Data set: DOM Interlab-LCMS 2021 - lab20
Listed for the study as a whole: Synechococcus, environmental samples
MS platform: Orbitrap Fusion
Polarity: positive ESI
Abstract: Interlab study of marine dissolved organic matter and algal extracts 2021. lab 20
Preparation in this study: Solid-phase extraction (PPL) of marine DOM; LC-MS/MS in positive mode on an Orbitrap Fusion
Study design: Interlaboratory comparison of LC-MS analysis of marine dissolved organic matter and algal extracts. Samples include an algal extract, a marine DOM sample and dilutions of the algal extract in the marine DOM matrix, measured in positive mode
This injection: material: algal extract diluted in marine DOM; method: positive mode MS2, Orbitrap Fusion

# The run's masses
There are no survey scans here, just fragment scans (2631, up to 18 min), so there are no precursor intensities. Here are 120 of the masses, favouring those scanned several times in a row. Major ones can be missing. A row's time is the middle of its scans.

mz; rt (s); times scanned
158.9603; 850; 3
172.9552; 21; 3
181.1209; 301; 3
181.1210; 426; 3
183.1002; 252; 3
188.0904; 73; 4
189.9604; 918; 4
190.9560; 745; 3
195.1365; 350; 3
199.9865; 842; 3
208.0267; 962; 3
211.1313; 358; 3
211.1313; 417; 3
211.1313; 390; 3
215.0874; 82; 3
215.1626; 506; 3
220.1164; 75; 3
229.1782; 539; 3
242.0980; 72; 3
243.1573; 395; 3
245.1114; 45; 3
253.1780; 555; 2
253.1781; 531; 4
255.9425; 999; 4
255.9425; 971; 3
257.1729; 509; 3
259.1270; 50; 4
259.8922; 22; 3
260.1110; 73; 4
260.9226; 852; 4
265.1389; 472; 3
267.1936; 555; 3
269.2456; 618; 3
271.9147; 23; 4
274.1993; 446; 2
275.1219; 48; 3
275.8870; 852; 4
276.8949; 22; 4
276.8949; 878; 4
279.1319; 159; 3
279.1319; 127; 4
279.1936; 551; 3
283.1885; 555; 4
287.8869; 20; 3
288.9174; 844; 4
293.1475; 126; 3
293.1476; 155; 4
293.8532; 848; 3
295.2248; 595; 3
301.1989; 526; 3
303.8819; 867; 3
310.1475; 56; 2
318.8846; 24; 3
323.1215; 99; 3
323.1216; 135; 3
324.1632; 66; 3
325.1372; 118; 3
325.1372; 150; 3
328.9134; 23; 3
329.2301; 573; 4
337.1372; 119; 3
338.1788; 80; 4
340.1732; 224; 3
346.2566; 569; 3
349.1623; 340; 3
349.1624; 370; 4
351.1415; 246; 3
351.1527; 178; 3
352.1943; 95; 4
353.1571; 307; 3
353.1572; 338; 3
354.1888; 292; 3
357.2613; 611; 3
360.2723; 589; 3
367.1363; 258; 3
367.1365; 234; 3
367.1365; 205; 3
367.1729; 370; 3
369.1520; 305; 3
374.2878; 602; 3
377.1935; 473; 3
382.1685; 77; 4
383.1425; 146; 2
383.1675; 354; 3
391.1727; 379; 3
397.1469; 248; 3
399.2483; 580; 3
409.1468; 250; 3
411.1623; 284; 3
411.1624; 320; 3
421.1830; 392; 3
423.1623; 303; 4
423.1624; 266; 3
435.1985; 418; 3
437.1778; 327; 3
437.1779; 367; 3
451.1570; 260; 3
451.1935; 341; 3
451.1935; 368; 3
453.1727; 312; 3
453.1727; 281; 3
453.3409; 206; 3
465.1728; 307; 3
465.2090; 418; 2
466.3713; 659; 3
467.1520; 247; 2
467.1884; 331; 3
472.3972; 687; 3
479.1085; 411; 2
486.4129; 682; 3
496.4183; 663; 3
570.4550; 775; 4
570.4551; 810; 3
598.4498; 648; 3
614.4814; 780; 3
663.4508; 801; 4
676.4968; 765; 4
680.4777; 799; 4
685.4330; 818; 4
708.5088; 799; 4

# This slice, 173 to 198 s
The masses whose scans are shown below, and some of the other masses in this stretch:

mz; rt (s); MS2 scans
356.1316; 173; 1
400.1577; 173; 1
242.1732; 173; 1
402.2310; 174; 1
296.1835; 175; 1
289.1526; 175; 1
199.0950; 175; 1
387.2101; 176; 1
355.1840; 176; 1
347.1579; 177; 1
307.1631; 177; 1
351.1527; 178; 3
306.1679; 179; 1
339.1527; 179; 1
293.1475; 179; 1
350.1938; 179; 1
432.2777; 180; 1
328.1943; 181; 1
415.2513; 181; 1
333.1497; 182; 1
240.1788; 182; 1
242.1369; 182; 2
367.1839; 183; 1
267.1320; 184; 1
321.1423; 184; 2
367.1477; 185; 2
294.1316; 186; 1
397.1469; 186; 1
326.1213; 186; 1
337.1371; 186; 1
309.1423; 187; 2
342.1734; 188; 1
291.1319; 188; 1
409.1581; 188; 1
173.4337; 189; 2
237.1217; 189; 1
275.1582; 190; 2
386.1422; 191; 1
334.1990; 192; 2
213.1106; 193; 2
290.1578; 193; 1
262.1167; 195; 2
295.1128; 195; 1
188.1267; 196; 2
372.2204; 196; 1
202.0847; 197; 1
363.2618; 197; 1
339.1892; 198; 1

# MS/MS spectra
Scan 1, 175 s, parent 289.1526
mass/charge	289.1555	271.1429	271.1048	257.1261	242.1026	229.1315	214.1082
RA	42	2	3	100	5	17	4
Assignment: Ion formula C16H21N2O3+; adduct and structure open. (p = 1.00).
Peak formulas, by exact mass:
- 289.1555 C16H21N2O3+ (precursor)
- 257.1261 C15H17N2O2+ (CH4O lost)
- 229.1315 C14H17N2O+ (C2H4O2 lost)

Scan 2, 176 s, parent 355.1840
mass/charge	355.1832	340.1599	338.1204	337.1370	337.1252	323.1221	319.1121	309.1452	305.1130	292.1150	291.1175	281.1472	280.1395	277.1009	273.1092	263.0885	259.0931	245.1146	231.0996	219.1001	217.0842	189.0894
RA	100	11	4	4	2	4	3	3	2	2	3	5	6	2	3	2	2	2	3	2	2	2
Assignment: Candidate ion formulas, none certain: C17H27N2O6+, score 0.63. The first would be C17H26N2O6 as [M+H]+. Under C17H27N2O6+: fragments: 292.1150 C15H18NO5+, 281.1472 C14H21N2O4+, 273.1092 C16H17O4+, 263.0885 C14H15O5+, 245.1146 C15H17O3+, 231.0996 C14H15O3+, 219.1001 C13H15O3+, 189.0894 C12H13O2+.

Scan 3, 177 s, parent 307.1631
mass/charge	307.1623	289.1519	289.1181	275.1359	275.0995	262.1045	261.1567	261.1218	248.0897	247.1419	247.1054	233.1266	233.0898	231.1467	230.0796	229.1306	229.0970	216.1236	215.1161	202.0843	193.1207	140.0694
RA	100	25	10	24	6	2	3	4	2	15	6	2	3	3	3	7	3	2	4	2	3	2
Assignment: C16H23N2O4+; most likely C16H22N2O4 as [M+H]+. No structure assigned. (p = 0.86).
Peak formulas, by exact mass:
- 307.1623 C16H23N2O4+ (precursor)
- 289.1519 C16H21N2O3+ (H2O lost)
- 275.1359 C15H19N2O3+ (CH4O lost)
- 262.1045 C14H16NO4+ (C2H7N lost)
- 261.1567 C15H21N2O2+ (CH2O2 lost)
- 261.1218 C14H17N2O3+ (C2H6O lost)
- 248.0897 C13H14NO4+ (C3H9N lost)
- 247.1419 C14H19N2O2+ (C2H4O2 lost)
- 247.1054 C13H15N2O3+ (C3H8O lost)
- 233.1266 C13H17N2O2+ (C3H6O2 lost)
- 233.0898 C12H13N2O3+ (C4H10O lost)
- 231.1467 C14H19N2O+ (C2H4O3 lost)
- 230.0796 C13H12NO3+
- 229.1306 C14H17N2O+ (C2H6O3 lost)
- 215.1161 C13H15N2O+ (C3H8O3 lost)
- 202.0843 C12H12NO2+ (C4H11NO2 lost)
- 193.1207 C12H17O2+ (C4H6N2O2 lost)
- 140.0694 C7H10NO2+ (C9H13NO2 lost)

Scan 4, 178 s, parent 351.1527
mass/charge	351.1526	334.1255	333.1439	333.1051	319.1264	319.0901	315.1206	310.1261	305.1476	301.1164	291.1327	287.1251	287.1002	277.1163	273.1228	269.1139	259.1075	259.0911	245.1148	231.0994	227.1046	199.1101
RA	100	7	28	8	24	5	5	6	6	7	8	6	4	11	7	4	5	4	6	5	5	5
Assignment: Ion formula C17H23N2O6+; adduct and structure open. (p = 1.00).
Peak formulas, by exact mass:
- 351.1526 C17H23N2O6+ (precursor)
- 334.1255 C17H20NO6+ (NH3 lost)
- 319.1264 C16H19N2O5+ (CH4O lost)
- 310.1261 C15H20NO6+ (C2H3N lost)
- 305.1476 C16H21N2O4+ (CH2O2 lost)
- 301.1164 C16H17N2O4+
- 287.1002 C15H15N2O4+
- 277.1163 C14H17N2O4+ (C3H6O2 lost)
- 259.0911 C10H15N2O6+ (C7H8 lost)
- 245.1148 C15H17O3+ (C2H6N2O3 lost)
- 231.0994 C14H15O3+ (C3H8N2O3 lost)
- 227.1046 C15H15O2+ (C2H8N2O4 lost)
- 199.1101 C14H15O+ (C3H8N2O5 lost)

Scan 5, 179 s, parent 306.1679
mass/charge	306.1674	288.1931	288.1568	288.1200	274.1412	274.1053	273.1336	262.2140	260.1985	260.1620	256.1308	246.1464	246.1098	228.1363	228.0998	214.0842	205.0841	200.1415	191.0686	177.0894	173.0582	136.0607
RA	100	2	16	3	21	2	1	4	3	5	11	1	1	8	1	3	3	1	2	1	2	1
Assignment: C17H24NO4+; most likely C17H23NO4 as [M+H]+. No structure assigned. (p = 0.88).
Peak formulas, by exact mass:
- 306.1674 C17H24NO4+ (precursor)
- 288.1568 C17H22NO3+ (H2O lost)
- 274.1412 C16H20NO3+ (CH4O lost)
- 260.1620 C16H22NO2+ (CH2O2 lost)
- 256.1308 C16H18NO2+
- 246.1464 C15H20NO2+ (C2H4O2 lost)
- 246.1098 C14H16NO3+ (C3H8O lost)
- 228.1363 C15H18NO+ (C2H6O3 lost)
- 228.0998 C14H14NO2+
- 205.0841 C12H13O3+ (C5H11NO lost)
- 200.1415 C14H18N+ (C3H6O4 lost)
- 191.0686 C11H11O3+ (C6H13NO lost)
- 177.0894 C11H13O2+ (C6H11NO2 lost)
- 173.0582 C11H9O2+ (C6H15NO2 lost)
Candidates for C17H23NO4 [M+H]+, with the chance of each:
- COC1CC=C2CCN3CCCC4(O)COC(=O)C=C4C23C1: 0.20
- COC1CC=C2CCN3CCCC4(CO)OC(=O)C=C4C23C1: 0.06
- CCC1=CC2CC3(OC(=O)C=C13)C1CCC(C(OC)OC)N21: 0.04
- COC(=O)CCC1CC2=CC(=O)OC23CC1N1CCCCC13 (in silico): 0.03
- not listed: 0.67

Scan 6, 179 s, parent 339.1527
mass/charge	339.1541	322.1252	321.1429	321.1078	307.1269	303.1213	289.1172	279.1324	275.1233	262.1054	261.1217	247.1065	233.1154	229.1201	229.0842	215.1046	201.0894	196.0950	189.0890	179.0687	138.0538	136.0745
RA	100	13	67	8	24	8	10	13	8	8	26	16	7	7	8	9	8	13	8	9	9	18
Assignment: C16H23N2O6+; most likely C16H22N2O6 as [M+H]+. No structure assigned. (p = 0.85). Class: Carboxylic acids and derivatives.
Peak formulas, by exact mass:
- 339.1541 C16H23N2O6+ (precursor)
- 322.1252 C16H20NO6+ (NH3 lost)
- 321.1429 C16H21N2O5+ (H2O lost)
- 307.1269 C15H19N2O5+ (CH4O lost)
- 279.1324 C14H19N2O4+ (C2H4O2 lost)
- 262.1054 C14H16NO4+ (C2H7NO2 lost)
- 261.1217 C14H17N2O3+ (C2H6O3 lost)
- 247.1065 C13H15N2O3+ (C3H8O3 lost)
- 233.1154 C14H17O3+ (C2H6N2O3 lost)
- 229.1201 C15H17O2+ (CH6N2O4 lost)
- 229.0842 C14H13O3+
- 215.1046 C14H15O2+ (C2H8N2O4 lost)
- 201.0894 C13H13O2+ (C3H10N2O4 lost)
- 196.0950 C10H14NO3+ (C6H9NO3 lost)
- 189.0890 C12H13O2+ (C4H10N2O4 lost)
- 179.0687 C10H11O3+ (C6H12N2O3 lost)
- 138.0538 C7H8NO2+
- 136.0745 C8H10NO+

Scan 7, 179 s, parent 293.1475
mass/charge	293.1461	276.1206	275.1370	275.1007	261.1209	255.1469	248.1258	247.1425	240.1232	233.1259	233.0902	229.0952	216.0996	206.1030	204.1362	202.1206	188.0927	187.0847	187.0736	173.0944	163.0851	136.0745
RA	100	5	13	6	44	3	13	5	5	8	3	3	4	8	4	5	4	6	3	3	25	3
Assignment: Ion formula C15H21N2O4+; adduct and structure open. (p = 0.99).
Peak formulas, by exact mass:
- 293.1461 C15H21N2O4+ (precursor)
- 276.1206 C15H18NO4+ (NH3 lost)
- 275.1370 C15H19N2O3+ (H2O lost)
- 261.1209 C14H17N2O3+ (CH4O lost)
- 248.1258 C14H18NO3+ (CH3NO lost)
- 247.1425 C14H19N2O2+ (CH2O2 lost)
- 240.1232 C15H16N2O+•
- 233.1259 C13H17N2O2+ (C2H4O2 lost)
- 233.0902 C12H13N2O3+ (C3H8O lost)
- 229.0952 C13H13N2O2+
- 216.0996 C13H14NO2+ (C2H7NO2 lost)
- 206.1030 C11H14N2O2+•
- 204.1362 C13H18NO+ (C2H3NO3 lost)
- 202.1206 C13H16NO+ (C2H5NO3 lost)
- 187.0847 C11H11N2O+ (C4H10O3 lost)
- 187.0736 C12H11O2+ (C3H10N2O2 lost)
- 173.0944 C12H13O+ (C3H8N2O3 lost)
- 163.0851 C9H11N2O+ (C6H10O3 lost)
- 136.0745 C8H10NO+ (C7H11NO3 lost)

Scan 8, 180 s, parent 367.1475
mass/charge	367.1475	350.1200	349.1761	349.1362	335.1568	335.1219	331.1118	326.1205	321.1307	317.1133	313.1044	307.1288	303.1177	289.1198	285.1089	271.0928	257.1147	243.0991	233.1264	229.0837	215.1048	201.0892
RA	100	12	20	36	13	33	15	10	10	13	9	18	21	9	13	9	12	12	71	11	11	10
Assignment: C17H23N2O7+; most likely C17H22N2O7 as [M+H]+. No structure assigned. This scan alone may not settle the call. (p = 0.79).
Peak formulas, by exact mass:
- 367.1475 C17H23N2O7+ (precursor)
- 350.1200 C17H20NO7+ (NH3 lost)
- 349.1362 C17H21N2O6+ (H2O lost)
- 335.1219 C16H19N2O6+ (CH4O lost)
- 326.1205 C15H20NO7+ (C2H3N lost)
- 257.1147 C16H17O3+ (CH6N2O4 lost)
- 243.0991 C15H15O3+ (C2H8N2O4 lost)
- 233.1264 C13H17N2O2+ (C4H6O5 lost)
- 229.0837 C14H13O3+ (C3H10N2O4 lost)
- 215.1048 C14H15O2+ (C3H8N2O5 lost)
- 201.0892 C13H13O2+ (C4H10N2O5 lost)

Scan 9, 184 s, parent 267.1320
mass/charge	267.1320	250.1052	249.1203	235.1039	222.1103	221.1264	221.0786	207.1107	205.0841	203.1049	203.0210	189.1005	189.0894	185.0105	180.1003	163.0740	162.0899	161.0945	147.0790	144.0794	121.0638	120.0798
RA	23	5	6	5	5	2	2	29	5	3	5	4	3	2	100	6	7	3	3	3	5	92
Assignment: Level 3: related to the [M+H]+ ion of 3-hydroxypentanoyl phenylalanine, CCC(O)CC(=O)NC(Cc1ccccc1)C(=O)O, with +N -CH (+0.9952 Da). So [M+H]+ of C13H18N2O4. The scaffold is a hypothesis.
Peak formulas, by exact mass:
- 267.1320 C13H19N2O4+ (precursor)
- 207.1107 C11H15N2O2+ (C2H4O2 lost)
- 189.1005 C11H13N2O+ (C2H6O3 lost)
- 180.1003 C10H14NO2+ (C3H5NO2 lost)
- 163.0740 C10H11O2+ (C3H8N2O2 lost)
- 121.0638 C8H9O+ (C5H10N2O3 lost)
- 120.0798 C8H10N+ (C5H9NO4 lost)

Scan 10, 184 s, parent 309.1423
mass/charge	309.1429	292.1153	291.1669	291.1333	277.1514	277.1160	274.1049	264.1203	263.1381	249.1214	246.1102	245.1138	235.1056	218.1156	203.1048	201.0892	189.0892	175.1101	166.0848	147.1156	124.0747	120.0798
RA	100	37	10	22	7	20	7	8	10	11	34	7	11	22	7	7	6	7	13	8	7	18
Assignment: Ion formula C15H21N2O5+; adduct and structure open. (p = 0.99).
Peak formulas, by exact mass:
- 309.1429 C15H21N2O5+ (precursor)
- 292.1153 C15H18NO5+ (NH3 lost)
- 277.1160 C14H17N2O4+ (CH4O lost)
- 274.1049 C15H16NO4+ (H2O + NH3 lost)
- 264.1203 C14H18NO4+ (CH3NO lost)
- 249.1214 C13H17N2O3+ (C2H4O2 lost)
- 246.1102 C14H16NO3+ (CH5NO2 lost)
- 235.1056 C12H15N2O3+ (C3H6O2 lost)
- 218.1156 C13H16NO2+ (C2H5NO3 lost)
- 203.1048 C13H15O2+ (C2H6N2O3 lost)
- 201.0892 C13H13O2+ (C2H8N2O3 lost)
- 189.0892 C12H13O2+ (C3H8N2O3 lost)
- 175.1101 C12H15O+ (C3H6N2O4 lost)
- 166.0848 C9H12NO2+ (C6H9NO3 lost)
- 147.1156 C11H15+ (C4H6N2O5 lost)
- 124.0747 C7H10NO+ (C8H11NO4 lost)
- 120.0798 C8H10N+ (C7H11NO5 lost)

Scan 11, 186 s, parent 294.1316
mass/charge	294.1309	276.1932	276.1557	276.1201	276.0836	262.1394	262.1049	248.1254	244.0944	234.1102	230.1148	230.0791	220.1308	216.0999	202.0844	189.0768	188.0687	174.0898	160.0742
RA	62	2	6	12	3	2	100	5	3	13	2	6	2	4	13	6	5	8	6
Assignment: Ion formula C15H20NO5+; adduct and structure open. (p = 1.00).
Peak formulas, by exact mass:
- 294.1309 C15H20NO5+ (precursor)
- 276.1201 C15H18NO4+ (H2O lost)
- 262.1049 C14H16NO4+ (CH4O lost)
- 248.1254 C14H18NO3+ (CH2O2 lost)
- 234.1102 C13H16NO3+ (C2H4O2 lost)
- 230.0791 C13H12NO3+
- 202.0844 C12H12NO2+ (C3H8O3 lost)
- 188.0687 C11H10NO2+ (C4H10O3 lost)
- 174.0898 C11H12NO+ (C4H8O4 lost)
- 160.0742 C10H10NO+ (C5H10O4 lost)

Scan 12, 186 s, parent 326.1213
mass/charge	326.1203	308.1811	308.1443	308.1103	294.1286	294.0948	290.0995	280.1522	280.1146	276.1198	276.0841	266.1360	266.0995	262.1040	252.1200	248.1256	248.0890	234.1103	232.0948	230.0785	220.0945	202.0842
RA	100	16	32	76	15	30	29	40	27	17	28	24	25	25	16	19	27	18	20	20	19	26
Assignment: Ion formula C15H20NO7+; adduct and structure open. (p = 1.00).
Peak formulas, by exact mass:
- 326.1203 C15H20NO7+ (precursor)
- 308.1103 C15H18NO6+ (H2O lost)
- 294.0948 C14H16NO6+ (CH4O lost)
- 290.0995 C15H16NO5+ (2 H2O lost)
- 280.1146 C14H18NO5+ (CH2O2 lost)
- 276.0841 C14H14NO5+
- 266.0995 C13H16NO5+ (C2H4O2 lost)
- 252.1200 C13H18NO4+ (C2H2O3 lost)
- 248.1256 C14H18NO3+ (CH2O4 lost)
- 248.0890 C13H14NO4+ (C2H6O3 lost)
- 234.1103 C13H16NO3+ (C2H4O4 lost)
- 232.0948 C13H14NO3+ (C2H6O4 lost)
- 230.0785 C13H12NO3+
- 220.0945 C12H14NO3+ (C3H6O4 lost)
- 202.0842 C12H12NO2+ (C3H8O5 lost)

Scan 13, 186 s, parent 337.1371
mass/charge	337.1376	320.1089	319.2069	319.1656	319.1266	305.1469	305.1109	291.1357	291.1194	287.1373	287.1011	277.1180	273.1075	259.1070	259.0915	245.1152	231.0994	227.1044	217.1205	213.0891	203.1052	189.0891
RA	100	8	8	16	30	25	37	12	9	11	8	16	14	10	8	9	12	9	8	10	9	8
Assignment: Tentative composition C16H21N2O6+. (p = 0.76).
Peak formulas, by exact mass:
- 337.1376 C16H21N2O6+ (precursor)
- 319.1266 C16H19N2O5+ (H2O lost)
- 305.1109 C15H17N2O5+ (CH4O lost)
- 287.1011 C15H15N2O4+
- 245.1152 C15H17O3+ (CH4N2O3 lost)
- 231.0994 C14H15O3+ (C2H6N2O3 lost)
- 227.1044 C15H15O2+ (CH6N2O4 lost)
- 217.1205 C14H17O2+ (C2H4N2O4 lost)
- 213.0891 C14H13O2+ (C2H8N2O4 lost)
- 203.1052 C13H15O2+ (C3H6N2O4 lost)
- 189.0891 C12H13O2+ (C4H8N2O4 lost)

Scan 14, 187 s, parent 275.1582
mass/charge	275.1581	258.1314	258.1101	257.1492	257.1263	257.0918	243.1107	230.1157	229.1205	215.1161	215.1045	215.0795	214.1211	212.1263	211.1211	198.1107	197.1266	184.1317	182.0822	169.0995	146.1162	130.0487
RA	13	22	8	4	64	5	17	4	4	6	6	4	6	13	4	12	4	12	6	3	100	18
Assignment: C12H23N2O5+; most likely C12H22N2O5 as [M+H]+. No structure assigned. (p = 0.97). Class: Carboxylic acids and derivatives.
Peak formulas, by exact mass:
- 275.1581 C12H23N2O5+ (precursor)
- 212.1263 C11H18NO3+ (CH5NO2 lost)
- 198.1107 C10H16NO3+ (C2H7NO2 lost)
- 184.1317 C10H18NO2+ (C2H5NO3 lost)
- 146.1162 C7H16NO2+ (C5H7NO3 lost)
- 130.0487 C5H8NO3+ (C7H15NO2 lost)

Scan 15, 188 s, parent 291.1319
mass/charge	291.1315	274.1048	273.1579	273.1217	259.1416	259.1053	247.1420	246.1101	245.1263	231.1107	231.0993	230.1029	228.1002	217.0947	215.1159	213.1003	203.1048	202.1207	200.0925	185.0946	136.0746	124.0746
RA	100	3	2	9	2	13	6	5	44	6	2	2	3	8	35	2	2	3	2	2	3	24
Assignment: Ion formula C15H19N2O4+; adduct and structure open. (p = 0.99).
Peak formulas, by exact mass:
- 291.1315 C15H19N2O4+ (precursor)
- 274.1048 C15H16NO4+ (NH3 lost)
- 273.1217 C15H17N2O3+ (H2O lost)
- 259.1053 C14H15N2O3+ (CH4O lost)
- 247.1420 C14H19N2O2+ (CO2 lost)
- 246.1101 C14H16NO3+ (CH3NO lost)
- 245.1263 C14H17N2O2+ (CH2O2 lost)
- 231.1107 C13H15N2O2+ (C2H4O2 lost)
- 231.0993 C14H15O3+ (CH4N2O lost)
- 228.1002 C14H14NO2+ (CH5NO2 lost)
- 217.0947 C12H13N2O2+ (C3H6O2 lost)
- 215.1159 C13H15N2O+ (C2H4O3 lost)
- 213.1003 C13H13N2O+ (C2H6O3 lost)
- 203.1048 C13H15O2+ (C2H4N2O2 lost)
- 202.1207 C13H16NO+ (C2H3NO3 lost)
- 185.0946 C13H13O+ (C2H6N2O3 lost)
- 136.0746 C8H10NO+ (C7H9NO3 lost)
- 124.0746 C7H10NO+ (C8H9NO3 lost)

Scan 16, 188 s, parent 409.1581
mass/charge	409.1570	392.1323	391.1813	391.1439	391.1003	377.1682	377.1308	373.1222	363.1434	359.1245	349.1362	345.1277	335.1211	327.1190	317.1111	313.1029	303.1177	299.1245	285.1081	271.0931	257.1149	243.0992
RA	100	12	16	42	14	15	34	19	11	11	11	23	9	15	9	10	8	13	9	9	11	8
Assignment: Tentative composition C19H25N2O8+. This scan alone may not settle the call.

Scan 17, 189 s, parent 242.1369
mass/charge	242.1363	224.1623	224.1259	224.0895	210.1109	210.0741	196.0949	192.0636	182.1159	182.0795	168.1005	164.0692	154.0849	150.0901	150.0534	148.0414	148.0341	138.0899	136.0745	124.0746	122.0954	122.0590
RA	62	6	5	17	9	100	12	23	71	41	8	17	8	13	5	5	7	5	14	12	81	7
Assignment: C12H20NO4+; most likely C12H19NO4 as [M+H]+. No structure assigned. (p = 0.82).
Peak formulas, by exact mass:
- 242.1363 C12H20NO4+ (precursor)
- 224.1259 C12H18NO3+ (H2O lost)
- 210.1109 C11H16NO3+ (CH4O lost)
- 196.0949 C10H14NO3+ (C2H6O lost)
- 182.1159 C10H16NO2+ (C2H4O2 lost)
- 182.0795 C9H12NO3+ (C3H8O lost)
- 168.1005 C9H14NO2+ (C3H6O2 lost)
- 164.0692 C9H10NO2+
- 154.0849 C8H12NO2+ (C4H8O2 lost)
- 150.0901 C9H12NO+ (C3H8O3 lost)
- 138.0899 C8H12NO+ (C4H8O3 lost)
- 136.0745 C8H10NO+ (C4H10O3 lost)
- 124.0746 C7H10NO+ (C5H10O3 lost)
- 122.0954 C8H12N+ (C4H8O4 lost)
- 122.0590 C7H8NO+ (C5H12O3 lost)

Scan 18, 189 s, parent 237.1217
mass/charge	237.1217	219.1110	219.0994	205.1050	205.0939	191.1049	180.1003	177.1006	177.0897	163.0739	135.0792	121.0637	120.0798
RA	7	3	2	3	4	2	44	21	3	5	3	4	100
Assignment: Likely methyl (2S)-2-[(2-aminoacetyl)amino]-3-phenylpropanoate, COC(=O)C(Cc1ccccc1)NC(=O)CN or a close isomer (C12H16N2O3, [M+H]+). (p = 0.73). Class: Carboxylic acids and derivatives.
Peak formulas, by exact mass:
- 237.1217 C12H17N2O3+ (precursor)
- 180.1003 C10H14NO2+ (C2H3NO lost)
- 177.1006 C10H13N2O+ (C2H4O2 lost)
- 163.0739 C10H11O2+ (C2H6N2O lost)
- 121.0637 C8H9O+ (C4H8N2O2 lost)
- 120.0798 C8H10N+ (C4H7NO3 lost)

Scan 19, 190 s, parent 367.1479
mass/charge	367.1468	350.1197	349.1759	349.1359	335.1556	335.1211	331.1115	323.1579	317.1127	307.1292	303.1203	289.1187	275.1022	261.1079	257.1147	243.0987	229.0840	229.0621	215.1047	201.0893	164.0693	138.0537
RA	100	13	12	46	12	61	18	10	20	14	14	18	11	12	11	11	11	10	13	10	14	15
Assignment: C17H23N2O7+; most likely C17H22N2O7 as [M+H]+. No structure assigned. (p = 0.81).
Peak formulas, by exact mass:
- 367.1468 C17H23N2O7+ (precursor)
- 350.1197 C17H20NO7+ (NH3 lost)
- 349.1359 C17H21N2O6+ (H2O lost)
- 335.1211 C16H19N2O6+ (CH4O lost)
- 323.1579 C16H23N2O5+ (CO2 lost)
- 257.1147 C16H17O3+ (CH6N2O4 lost)
- 243.0987 C15H15O3+ (C2H8N2O4 lost)
- 229.0840 C14H13O3+ (C3H10N2O4 lost)
- 215.1047 C14H15O2+ (C3H8N2O5 lost)
- 201.0893 C13H13O2+ (C4H10N2O5 lost)
- 164.0693 C9H10NO2+
- 138.0537 C7H8NO2+

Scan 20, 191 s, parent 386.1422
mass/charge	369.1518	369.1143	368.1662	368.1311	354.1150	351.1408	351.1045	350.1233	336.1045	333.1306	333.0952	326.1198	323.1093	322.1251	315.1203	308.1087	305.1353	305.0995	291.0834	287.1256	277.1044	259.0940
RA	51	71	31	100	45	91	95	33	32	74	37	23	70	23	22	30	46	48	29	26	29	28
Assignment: Ion formula C17H24NO9+; adduct and structure open. (p = 1.00).
Peak formulas, by exact mass:
- 369.1143 C17H21O9+ (NH3 lost)
- 368.1311 C17H22NO8+ (H2O lost)
- 354.1150 C16H20NO8+ (CH4O lost)
- 351.1045 C17H19O8+ (H2O + NH3 lost)
- 336.1045 C16H18NO7+
- 333.0952 C17H17O7+ (2 H2O + NH3 lost)
- 326.1198 C15H20NO7+ (C2H4O2 lost)
- 323.1093 C16H19O7+ (CH5NO2 lost)
- 322.1251 C16H20NO6+ (CH2O2 + H2O lost)
- 305.0995 C16H17O6+
- 291.0834 C15H15O6+
- 277.1044 C15H17O5+ (C2H7NO4 lost)
- 259.0940 C15H15O4+

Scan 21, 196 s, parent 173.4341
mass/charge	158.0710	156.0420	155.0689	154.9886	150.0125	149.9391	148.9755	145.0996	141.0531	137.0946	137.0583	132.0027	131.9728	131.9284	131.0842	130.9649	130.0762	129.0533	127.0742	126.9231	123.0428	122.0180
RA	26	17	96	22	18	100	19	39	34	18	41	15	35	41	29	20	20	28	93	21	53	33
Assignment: No confident match or formula.

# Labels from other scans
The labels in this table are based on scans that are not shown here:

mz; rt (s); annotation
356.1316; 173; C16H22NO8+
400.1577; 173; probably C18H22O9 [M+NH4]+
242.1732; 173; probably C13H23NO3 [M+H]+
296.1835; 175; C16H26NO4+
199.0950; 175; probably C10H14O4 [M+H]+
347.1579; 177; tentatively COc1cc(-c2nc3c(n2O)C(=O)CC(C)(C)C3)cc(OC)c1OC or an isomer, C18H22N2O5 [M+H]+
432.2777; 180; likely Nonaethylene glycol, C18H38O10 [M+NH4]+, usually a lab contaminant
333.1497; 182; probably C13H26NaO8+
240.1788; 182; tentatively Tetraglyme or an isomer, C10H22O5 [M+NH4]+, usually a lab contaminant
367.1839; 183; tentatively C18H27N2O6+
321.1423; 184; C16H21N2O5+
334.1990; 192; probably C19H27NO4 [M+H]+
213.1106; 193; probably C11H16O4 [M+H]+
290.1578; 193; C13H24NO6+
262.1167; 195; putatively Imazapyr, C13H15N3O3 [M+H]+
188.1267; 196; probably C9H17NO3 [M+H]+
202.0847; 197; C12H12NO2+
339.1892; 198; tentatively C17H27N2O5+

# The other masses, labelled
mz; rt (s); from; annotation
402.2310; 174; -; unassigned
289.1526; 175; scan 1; C16H21N2O3+
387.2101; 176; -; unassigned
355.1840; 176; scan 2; unassigned
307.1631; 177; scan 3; probably C16H22N2O4 [M+H]+
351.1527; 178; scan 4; C17H23N2O6+
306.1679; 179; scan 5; probably C17H23NO4 [M+H]+
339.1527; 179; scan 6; probably C16H22N2O6 [M+H]+
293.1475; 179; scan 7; C15H21N2O4+
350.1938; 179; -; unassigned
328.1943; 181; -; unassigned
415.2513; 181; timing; probably [M+H]+ of the molecule that gives 432.2777 (likely Nonaethylene glycol), usually a lab contaminant
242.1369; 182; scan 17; probably C12H19NO4 [M+H]+
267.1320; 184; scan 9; probably C13H18N2O4 [M+H]+
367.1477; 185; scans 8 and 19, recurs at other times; probably C17H22N2O7 [M+H]+ (perhaps background, or a peak's tail)
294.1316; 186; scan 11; C15H20NO5+
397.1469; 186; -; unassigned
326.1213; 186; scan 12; C15H20NO7+
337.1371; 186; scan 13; tentatively C16H21N2O6+
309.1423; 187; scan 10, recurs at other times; C15H21N2O5+ (perhaps background, or a peak's tail)
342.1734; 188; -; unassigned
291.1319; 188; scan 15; C15H19N2O4+
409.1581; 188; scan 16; tentatively C19H25N2O8+
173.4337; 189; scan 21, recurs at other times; unassigned (perhaps background, or a peak's tail)
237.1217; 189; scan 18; likely methyl (2S)-2-[(2-aminoacetyl)amino]-3-phenylpropanoate or an isomer, C12H16N2O3 [M+H]+
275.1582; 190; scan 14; probably C12H22N2O5 [M+H]+
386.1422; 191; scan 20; C17H24NO9+
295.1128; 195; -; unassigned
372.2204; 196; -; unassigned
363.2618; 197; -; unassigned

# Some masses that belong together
- At 180 s, 2 masses probably come from one molecule, likely Nonaethylene glycol (C18H38O10), usually a lab contaminant: 432.2777 [M+NH4]+ and 415.2513 [M+H]+.